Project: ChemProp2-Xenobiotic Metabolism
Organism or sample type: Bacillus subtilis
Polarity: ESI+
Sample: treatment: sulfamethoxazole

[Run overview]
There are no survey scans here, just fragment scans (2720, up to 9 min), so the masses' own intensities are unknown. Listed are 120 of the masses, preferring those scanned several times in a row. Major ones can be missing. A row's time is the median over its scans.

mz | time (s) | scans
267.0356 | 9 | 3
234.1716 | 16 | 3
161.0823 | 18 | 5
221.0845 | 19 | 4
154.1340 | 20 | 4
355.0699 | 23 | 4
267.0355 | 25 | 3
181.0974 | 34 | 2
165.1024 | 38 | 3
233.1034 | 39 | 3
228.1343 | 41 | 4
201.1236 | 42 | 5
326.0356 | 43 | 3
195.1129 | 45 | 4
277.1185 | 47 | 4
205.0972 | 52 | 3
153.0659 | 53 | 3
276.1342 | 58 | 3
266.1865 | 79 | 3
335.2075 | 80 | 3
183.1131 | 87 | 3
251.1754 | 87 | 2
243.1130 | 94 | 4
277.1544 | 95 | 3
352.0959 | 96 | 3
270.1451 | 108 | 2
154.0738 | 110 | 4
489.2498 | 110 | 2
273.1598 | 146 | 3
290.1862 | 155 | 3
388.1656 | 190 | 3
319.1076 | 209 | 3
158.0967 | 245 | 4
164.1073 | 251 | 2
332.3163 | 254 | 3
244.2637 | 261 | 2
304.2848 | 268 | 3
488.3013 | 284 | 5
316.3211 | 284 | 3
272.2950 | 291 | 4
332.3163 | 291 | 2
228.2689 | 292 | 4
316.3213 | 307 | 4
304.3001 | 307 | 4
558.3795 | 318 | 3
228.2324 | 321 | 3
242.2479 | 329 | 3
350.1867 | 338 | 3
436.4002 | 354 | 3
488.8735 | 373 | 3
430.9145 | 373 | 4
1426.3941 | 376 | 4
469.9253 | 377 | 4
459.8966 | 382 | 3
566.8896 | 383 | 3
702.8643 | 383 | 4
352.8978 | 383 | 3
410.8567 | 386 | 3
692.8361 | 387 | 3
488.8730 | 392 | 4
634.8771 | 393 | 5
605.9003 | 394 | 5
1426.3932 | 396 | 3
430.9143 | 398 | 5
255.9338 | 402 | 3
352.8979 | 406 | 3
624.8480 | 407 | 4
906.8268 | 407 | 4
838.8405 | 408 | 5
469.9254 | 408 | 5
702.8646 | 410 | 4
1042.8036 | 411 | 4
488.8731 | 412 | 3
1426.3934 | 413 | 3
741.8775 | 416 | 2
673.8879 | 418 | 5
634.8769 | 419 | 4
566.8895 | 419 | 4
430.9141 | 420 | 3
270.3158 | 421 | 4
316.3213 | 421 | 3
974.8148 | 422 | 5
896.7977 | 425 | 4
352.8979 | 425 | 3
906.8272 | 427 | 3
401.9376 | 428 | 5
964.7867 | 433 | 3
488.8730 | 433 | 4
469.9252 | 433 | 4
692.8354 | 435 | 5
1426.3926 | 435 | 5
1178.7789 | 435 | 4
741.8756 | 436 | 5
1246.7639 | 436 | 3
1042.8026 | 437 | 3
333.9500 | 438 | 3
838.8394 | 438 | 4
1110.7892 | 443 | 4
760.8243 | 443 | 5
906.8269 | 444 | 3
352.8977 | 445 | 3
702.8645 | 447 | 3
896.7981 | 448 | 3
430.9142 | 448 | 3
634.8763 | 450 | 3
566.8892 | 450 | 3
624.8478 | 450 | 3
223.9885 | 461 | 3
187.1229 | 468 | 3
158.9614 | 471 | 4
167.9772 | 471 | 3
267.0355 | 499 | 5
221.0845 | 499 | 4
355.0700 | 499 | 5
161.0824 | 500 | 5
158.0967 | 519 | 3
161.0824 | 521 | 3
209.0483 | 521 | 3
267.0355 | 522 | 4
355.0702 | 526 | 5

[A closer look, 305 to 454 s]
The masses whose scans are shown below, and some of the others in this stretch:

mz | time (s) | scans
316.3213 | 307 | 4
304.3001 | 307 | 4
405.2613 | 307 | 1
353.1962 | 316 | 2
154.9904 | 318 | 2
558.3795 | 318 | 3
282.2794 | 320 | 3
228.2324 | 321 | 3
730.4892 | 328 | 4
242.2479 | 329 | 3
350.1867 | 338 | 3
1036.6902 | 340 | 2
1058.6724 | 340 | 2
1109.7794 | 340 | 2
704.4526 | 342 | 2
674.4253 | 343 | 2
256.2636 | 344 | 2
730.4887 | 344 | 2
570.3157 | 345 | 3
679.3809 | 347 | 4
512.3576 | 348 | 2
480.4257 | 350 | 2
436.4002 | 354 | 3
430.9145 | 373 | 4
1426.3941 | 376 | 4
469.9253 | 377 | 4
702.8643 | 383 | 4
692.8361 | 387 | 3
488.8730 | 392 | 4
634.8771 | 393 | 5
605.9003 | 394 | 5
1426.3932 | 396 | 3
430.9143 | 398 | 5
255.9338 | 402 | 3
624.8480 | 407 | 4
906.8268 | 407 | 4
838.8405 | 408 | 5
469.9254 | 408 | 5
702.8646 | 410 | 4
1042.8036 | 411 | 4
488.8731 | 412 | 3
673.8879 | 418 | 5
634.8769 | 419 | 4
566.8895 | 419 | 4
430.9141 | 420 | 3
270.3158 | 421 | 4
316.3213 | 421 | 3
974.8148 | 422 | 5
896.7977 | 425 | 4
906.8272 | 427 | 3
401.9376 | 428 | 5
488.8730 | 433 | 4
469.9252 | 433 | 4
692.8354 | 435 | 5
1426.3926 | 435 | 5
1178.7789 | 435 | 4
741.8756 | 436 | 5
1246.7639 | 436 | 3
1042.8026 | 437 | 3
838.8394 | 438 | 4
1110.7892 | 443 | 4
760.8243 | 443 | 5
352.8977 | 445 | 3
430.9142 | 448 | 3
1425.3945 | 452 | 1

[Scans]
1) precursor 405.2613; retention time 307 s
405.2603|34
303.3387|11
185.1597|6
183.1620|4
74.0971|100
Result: Ion formula C22H38NaO5+; adduct and structure open. This ion alone may not settle the call. Some main peaks are unassigned, so the spectrum may be mixed.

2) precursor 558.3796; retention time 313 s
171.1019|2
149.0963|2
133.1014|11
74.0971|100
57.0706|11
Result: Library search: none. Tentative formulas, best first: C33H52NO6+, score 0.84. Assuming C33H52NO6+: assigned product ions: 133.1014 C10H13+, 74.0971 C4H12N+, 57.0706 C4H9+.

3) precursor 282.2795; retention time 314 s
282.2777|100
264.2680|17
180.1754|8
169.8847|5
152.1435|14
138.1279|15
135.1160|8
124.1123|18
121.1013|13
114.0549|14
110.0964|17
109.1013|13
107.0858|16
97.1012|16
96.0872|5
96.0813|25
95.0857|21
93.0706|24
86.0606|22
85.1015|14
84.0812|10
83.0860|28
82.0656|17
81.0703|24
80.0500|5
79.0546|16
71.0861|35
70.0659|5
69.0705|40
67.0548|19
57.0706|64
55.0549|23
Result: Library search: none. No formula scored well. Fragments with one fitting formula: 152.1435 C10H18N+, 138.1279 C9H16N+, 124.1123 C8H14N+, 110.0964 C7H12N+, 109.1013 C8H13+, 97.1012 C7H13+, 96.0813 C6H10N+, 95.0857 C7H11+, 86.0606 C4H8NO+, 85.1015 C6H13+, 84.0812 C5H10N+, 83.0860 C6H11+, 82.0656 C5H8N+, 81.0703 C6H9+, 80.0500 C5H6N+, 79.0546 C6H7+, 71.0861 C5H11+, 67.0548 C5H7+.

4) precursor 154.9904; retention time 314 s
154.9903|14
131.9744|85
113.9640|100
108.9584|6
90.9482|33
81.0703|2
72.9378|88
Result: Reads as inorganic or metal-containing ion. Estimated probability 0.80.

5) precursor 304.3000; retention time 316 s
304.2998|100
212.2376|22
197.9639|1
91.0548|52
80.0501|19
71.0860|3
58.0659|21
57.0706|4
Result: Tentatively Benzododecinium, CCCCCCCCCCCC[N+](C)(C)Cc1ccccc1 or a related isomer (C21H38N, [M]+). Estimated probability 0.70.
Fragment ions: 57.0706 C4H9+; 58.0659 C3H8N+; 71.0860 C5H11+; 80.0501 C5H6N+; 91.0548 C7H7+; 212.2376 C14H30N+ loss of C7H8; 304.2998 precursor

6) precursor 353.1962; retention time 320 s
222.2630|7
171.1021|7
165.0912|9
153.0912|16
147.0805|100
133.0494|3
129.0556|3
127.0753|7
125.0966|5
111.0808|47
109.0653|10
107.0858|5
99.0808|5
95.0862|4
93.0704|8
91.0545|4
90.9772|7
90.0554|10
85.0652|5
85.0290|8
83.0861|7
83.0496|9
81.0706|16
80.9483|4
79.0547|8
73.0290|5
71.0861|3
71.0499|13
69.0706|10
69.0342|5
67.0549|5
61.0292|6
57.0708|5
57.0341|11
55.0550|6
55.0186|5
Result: C19H29O6+; most likely C19H28O6 as [M+H]+. No structure assigned. Estimated probability 0.77.
Fragment ions: 55.0186 C3H3O+; 55.0550 C4H7+; 57.0341 C3H5O+; 57.0708 C4H9+; 61.0292 C2H5O2+; 67.0549 C5H7+; 69.0342 C4H5O+; 69.0706 C5H9+; 71.0499 C4H7O+; 73.0290 C3H5O2+; 79.0547 C6H7+; 81.0706 C6H9+; 83.0496 C5H7O+; 83.0861 C6H11+; 85.0290 C4H5O2+; 85.0652 C5H9O+; 91.0545 C7H7+; 93.0704 C7H9+; 99.0808 C6H11O+; 107.0858 C8H11+; 109.0653 C7H9O+; 111.0808 C7H11O+; 125.0966 C8H13O+; 127.0753 C7H11O2+; 147.0805 C10H11O+; 153.0912 C9H13O2+; 165.0912 C10H13O2+ loss of C9H16O4; 171.1021 C9H15O3+ loss of C10H14O3

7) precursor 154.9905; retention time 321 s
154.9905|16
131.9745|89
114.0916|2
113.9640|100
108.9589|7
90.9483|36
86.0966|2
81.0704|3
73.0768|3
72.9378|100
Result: Reads as inorganic or metal-containing ion. Estimated probability 0.80.

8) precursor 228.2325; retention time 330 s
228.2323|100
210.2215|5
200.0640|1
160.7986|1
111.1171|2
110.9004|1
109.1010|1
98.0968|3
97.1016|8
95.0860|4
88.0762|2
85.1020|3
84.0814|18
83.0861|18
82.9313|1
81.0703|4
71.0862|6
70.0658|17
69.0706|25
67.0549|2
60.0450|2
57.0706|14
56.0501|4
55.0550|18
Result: C14H30NO+; most likely C14H29NO as [M+H]+. No structure assigned. Estimated probability 0.86.
Fragment ions: 55.0550 C4H7+ loss of C10H23NO; 56.0501 C3H6N+ loss of C11H24O; 57.0706 C4H9+ loss of C10H21NO; 60.0450 C2H6NO+ loss of C12H24; 67.0549 C5H7+; 69.0706 C5H9+ loss of C9H21NO; 70.0658 C4H8N+ loss of C10H22O; 71.0862 C5H11+ loss of C9H19NO; 81.0703 C6H9+; 83.0861 C6H11+ loss of C8H19NO; 84.0814 C5H10N+ loss of C9H20O; 85.1020 C6H13+ loss of C8H17NO; 88.0762 C4H10NO+ loss of C10H20; 95.0860 C7H11+; 97.1016 C7H13+ loss of C7H17NO; 98.0968 C6H12N+ loss of C8H18O; 109.1010 C8H13+; 111.1171 C8H15+ loss of C6H15NO; 210.2215 C14H28N+ loss of H2O; 228.2323 precursor

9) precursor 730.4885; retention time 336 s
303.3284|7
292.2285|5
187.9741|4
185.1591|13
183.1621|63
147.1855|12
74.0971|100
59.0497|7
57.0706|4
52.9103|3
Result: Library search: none. Tentative formulas, best first: C42H68NO9+, score 0.30. Fragments with one fitting formula: 74.0971 C4H12N+, 59.0497 C3H7O+.

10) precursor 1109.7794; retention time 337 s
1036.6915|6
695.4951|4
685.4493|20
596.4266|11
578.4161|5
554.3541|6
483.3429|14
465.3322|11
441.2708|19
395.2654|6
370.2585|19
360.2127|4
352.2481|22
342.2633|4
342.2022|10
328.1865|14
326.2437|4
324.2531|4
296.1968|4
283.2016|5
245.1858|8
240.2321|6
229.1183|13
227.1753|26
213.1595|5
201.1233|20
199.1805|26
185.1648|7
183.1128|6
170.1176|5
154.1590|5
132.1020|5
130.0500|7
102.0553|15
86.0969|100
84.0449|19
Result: C57H105N8O13+; most likely C57H101N7O13 as [M+NH4]+. No structure assigned. Estimated probability 0.89.
Fragment ions: 84.0449 C4H6NO+; 86.0969 C5H12N+; 102.0553 C4H8NO2+; 130.0500 C5H8NO3+; 132.1020 C6H14NO2+; 154.1590 C10H20N+; 170.1176 C9H16NO2+; 183.1128 C9H15N2O2+; 185.1648 C10H21N2O+; 199.1805 C11H23N2O+; 201.1233 C9H17N2O3+; 213.1595 C11H21N2O2+; 227.1753 C12H23N2O2+; 229.1183 C10H17N2O4+; 240.2321 C15H30NO+; 245.1858 C12H25N2O3+; 283.2016 C15H27N2O3+; 370.2585 C18H34N4O4+•; 1036.6915 C53H94N7O13+ loss of C4H11N

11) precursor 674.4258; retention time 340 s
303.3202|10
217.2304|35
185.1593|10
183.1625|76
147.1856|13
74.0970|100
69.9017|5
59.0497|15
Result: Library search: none. No formula scored well. Fragments with one fitting formula: 74.0970 C4H12N+, 59.0497 C3H7O+.

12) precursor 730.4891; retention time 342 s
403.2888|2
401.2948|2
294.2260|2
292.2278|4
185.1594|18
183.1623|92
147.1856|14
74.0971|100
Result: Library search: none. Tentative formulas, best first: C42H68NO9+, score 0.53. The first would be C42H67NO9 as [M+H]+. Assuming C42H68NO9+: fragment formulas: 292.2278 C18H30NO2+, 74.0971 C4H12N+.

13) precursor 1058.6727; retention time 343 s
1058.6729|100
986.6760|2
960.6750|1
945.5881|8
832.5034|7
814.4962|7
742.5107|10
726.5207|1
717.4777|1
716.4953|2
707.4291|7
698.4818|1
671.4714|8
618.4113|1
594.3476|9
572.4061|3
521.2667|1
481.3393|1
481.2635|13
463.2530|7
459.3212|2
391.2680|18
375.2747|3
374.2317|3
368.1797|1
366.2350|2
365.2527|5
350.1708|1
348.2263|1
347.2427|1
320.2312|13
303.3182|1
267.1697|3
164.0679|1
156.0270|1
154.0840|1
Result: C53H93N7NaO13+; most likely C53H93N7O13 as [M+Na]+. No structure assigned. Estimated probability 0.99.
Fragment ions: 267.1697 C12H21N5O2+•; 320.2312 C16H31N3NaO2+; 348.2263 C17H31N3NaO3+; 365.2527 C17H34N4NaO3+; 366.2350 C14H32N5O6+; 368.1797 C15H27N3NaO6+; 726.5207 C44H69N3NaO4+; 945.5881 C47H82N6NaO12+ loss of C6H11NO; 1058.6729 precursor

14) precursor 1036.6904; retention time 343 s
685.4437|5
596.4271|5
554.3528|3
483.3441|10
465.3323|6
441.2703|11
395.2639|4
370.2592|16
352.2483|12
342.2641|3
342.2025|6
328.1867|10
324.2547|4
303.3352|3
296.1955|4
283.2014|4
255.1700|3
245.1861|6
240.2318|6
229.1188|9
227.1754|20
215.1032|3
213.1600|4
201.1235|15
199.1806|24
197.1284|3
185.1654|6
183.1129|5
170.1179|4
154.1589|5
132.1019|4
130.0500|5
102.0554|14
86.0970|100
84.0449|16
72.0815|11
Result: Comes out with scan 13, and the two masses fit one molecule, C53H93N7O13, as [M+Na]+ there and [M+H]+ here. That would make the ion C53H94N7O13+.
Fragment ions: 72.0815 C4H10N+; 84.0449 C4H6NO+; 86.0970 C5H12N+; 102.0554 C4H8NO2+; 130.0500 C5H8NO3+; 154.1589 C10H20N+; 170.1179 C9H16NO2+; 183.1129 C9H15N2O2+; 185.1654 C10H21N2O+; 199.1806 C11H23N2O+; 201.1235 C9H17N2O3+; 227.1754 C12H23N2O2+; 229.1188 C10H17N2O4+; 245.1861 C12H25N2O3+; 324.2547 C19H34NO3+; 328.1867 C15H26N3O5+; 342.2025 C16H28N3O5+; 352.2483 C20H34NO4+; 370.2592 C20H36NO5+; 441.2703 C20H41O10+; 685.4437 C39H61N2O8+

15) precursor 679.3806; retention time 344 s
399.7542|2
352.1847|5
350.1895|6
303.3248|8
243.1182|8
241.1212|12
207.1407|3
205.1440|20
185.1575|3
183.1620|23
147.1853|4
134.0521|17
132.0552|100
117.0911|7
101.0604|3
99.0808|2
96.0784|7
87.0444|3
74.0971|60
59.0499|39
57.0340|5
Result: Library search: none. No formula scored well. Fragments with one fitting formula: 117.0911 C6H13O2+, 74.0971 C4H12N+.

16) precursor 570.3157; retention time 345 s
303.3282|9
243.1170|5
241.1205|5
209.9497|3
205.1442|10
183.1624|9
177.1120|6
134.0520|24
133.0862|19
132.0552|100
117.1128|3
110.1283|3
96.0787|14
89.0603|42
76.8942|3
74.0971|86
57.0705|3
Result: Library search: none. No formula scored well. Fragments with one fitting formula: 133.0862 C6H13O3+, 89.0603 C4H9O2+.

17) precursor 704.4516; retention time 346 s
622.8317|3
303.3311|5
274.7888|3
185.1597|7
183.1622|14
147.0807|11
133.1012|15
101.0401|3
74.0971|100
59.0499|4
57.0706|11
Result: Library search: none. No formula scored well. Fragments with one fitting formula: 133.1012 C10H13+, 74.0971 C4H12N+.

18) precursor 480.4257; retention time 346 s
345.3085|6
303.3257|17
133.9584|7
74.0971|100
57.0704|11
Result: Ion formula C26H58NO6+; adduct and structure open. A better scan would help confirm this. Estimated probability 0.96.
Fragment ions: 57.0704 C4H9+

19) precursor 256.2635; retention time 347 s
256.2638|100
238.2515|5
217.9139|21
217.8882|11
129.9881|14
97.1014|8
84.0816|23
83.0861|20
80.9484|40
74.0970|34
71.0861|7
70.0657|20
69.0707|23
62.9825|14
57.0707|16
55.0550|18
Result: C16H34NO+; most likely C16H33NO as [M+H]+. No structure assigned. Estimated probability 0.82.
Fragment ions: 55.0550 C4H7+; 57.0707 C4H9+ loss of C12H25NO; 69.0707 C5H9+ loss of C11H25NO; 70.0657 C4H8N+ loss of C12H26O; 71.0861 C5H11+ loss of C11H23NO; 74.0970 C4H12N+ loss of C12H22O; 83.0861 C6H11+ loss of C10H23NO; 84.0816 C5H10N+ loss of C11H24O; 97.1014 C7H13+ loss of C9H21NO; 256.2638 precursor

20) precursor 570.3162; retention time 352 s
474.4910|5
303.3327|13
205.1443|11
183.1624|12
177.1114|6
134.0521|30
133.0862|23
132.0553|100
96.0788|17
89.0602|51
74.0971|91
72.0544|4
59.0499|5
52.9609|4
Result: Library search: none. No formula scored well. Fragments with one fitting formula: 133.0862 C6H13O3+, 89.0602 C4H9O2+.

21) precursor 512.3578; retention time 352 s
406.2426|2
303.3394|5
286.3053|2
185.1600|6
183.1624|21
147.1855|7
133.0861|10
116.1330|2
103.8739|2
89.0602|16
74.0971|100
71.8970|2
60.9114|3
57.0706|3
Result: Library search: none. Tentative formulas, best first: C28H50NO7+, score 0.41. Fragments with one fitting formula: 133.0861 C6H13O3+, 89.0602 C4H9O2+, 74.0971 C4H12N+.

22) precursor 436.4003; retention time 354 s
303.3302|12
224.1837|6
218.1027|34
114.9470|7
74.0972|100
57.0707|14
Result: Ion formula C24H54NO5+; adduct and structure open. A better scan would help confirm this. Estimated probability 0.97.
Fragment ions: 57.0707 C4H9+

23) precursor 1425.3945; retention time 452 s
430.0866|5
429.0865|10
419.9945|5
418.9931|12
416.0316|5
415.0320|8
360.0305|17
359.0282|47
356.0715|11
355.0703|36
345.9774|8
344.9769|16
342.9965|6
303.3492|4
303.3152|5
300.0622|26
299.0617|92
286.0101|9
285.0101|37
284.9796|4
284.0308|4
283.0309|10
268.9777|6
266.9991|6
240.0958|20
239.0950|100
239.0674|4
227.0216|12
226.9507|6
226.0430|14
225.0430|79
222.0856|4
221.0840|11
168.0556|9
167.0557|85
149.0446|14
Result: Reads as siloxane background ion. Estimated probability 0.95.

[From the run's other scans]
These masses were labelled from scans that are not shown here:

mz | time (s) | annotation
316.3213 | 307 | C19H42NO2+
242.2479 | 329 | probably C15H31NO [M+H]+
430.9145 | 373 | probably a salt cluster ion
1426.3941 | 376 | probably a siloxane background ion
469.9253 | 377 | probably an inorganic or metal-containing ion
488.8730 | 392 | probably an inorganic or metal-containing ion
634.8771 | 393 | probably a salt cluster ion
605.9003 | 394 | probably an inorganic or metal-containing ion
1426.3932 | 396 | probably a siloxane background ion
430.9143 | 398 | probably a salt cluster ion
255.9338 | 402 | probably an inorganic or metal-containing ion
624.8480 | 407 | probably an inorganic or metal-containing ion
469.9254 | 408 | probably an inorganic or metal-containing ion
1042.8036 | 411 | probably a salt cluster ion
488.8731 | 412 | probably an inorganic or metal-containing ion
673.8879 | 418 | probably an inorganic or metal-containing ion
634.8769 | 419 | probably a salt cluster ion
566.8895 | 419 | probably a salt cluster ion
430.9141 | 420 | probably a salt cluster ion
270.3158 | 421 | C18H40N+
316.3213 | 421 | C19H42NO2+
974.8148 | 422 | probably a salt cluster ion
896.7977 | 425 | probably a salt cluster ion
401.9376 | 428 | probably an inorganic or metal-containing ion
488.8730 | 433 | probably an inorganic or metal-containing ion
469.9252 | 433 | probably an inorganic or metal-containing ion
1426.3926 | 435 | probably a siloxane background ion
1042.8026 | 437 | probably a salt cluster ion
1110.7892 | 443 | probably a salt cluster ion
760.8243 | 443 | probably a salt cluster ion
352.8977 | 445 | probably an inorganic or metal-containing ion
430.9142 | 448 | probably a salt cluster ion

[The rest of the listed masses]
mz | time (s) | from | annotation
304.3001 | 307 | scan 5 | tentatively Benzododecinium or an isomer, C21H38N [M]+, usually a lab contaminant
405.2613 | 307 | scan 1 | probably C22H38NaO5+ (the spectrum may be mixed)
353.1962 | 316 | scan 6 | probably C19H28O6 [M+H]+
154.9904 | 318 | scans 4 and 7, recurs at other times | probably an inorganic or metal-containing ion (perhaps background, or a peak's tail)
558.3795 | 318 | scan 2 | unknown
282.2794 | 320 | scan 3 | unknown
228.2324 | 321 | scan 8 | probably C14H29NO [M+H]+
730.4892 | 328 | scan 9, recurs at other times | unknown (perhaps background, or a peak's tail)
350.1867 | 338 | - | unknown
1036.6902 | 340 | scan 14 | probably C53H93N7O13 [M+H]+
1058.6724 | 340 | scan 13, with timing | probably [M+Na]+ of the molecule that gives 1036.6902 (C53H93N7O13)
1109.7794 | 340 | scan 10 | probably C57H101N7O13 [M+NH4]+
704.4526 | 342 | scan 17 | unknown
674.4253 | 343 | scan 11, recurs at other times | unknown (perhaps background, or a peak's tail)
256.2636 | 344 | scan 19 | probably C16H33NO [M+H]+
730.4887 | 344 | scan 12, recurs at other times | unknown (perhaps background, or a peak's tail)
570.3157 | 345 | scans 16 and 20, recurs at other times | unknown (perhaps background, or a peak's tail)
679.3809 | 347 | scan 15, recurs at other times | unknown (perhaps background, or a peak's tail)
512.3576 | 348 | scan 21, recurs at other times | unknown (perhaps background, or a peak's tail)
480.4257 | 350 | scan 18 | probably C26H58NO6+
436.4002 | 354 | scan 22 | probably C24H54NO5+
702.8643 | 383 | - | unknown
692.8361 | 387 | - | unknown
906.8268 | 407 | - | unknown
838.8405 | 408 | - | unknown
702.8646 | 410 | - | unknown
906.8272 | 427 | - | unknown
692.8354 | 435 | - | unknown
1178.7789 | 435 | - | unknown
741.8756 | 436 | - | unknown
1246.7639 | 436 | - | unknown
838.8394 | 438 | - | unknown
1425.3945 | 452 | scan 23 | probably a siloxane background ion

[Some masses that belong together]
- At 340 s, 2 masses probably come from one molecule, C53H93N7O13: 1036.6902 [M+H]+ and 1058.6724 [M+Na]+.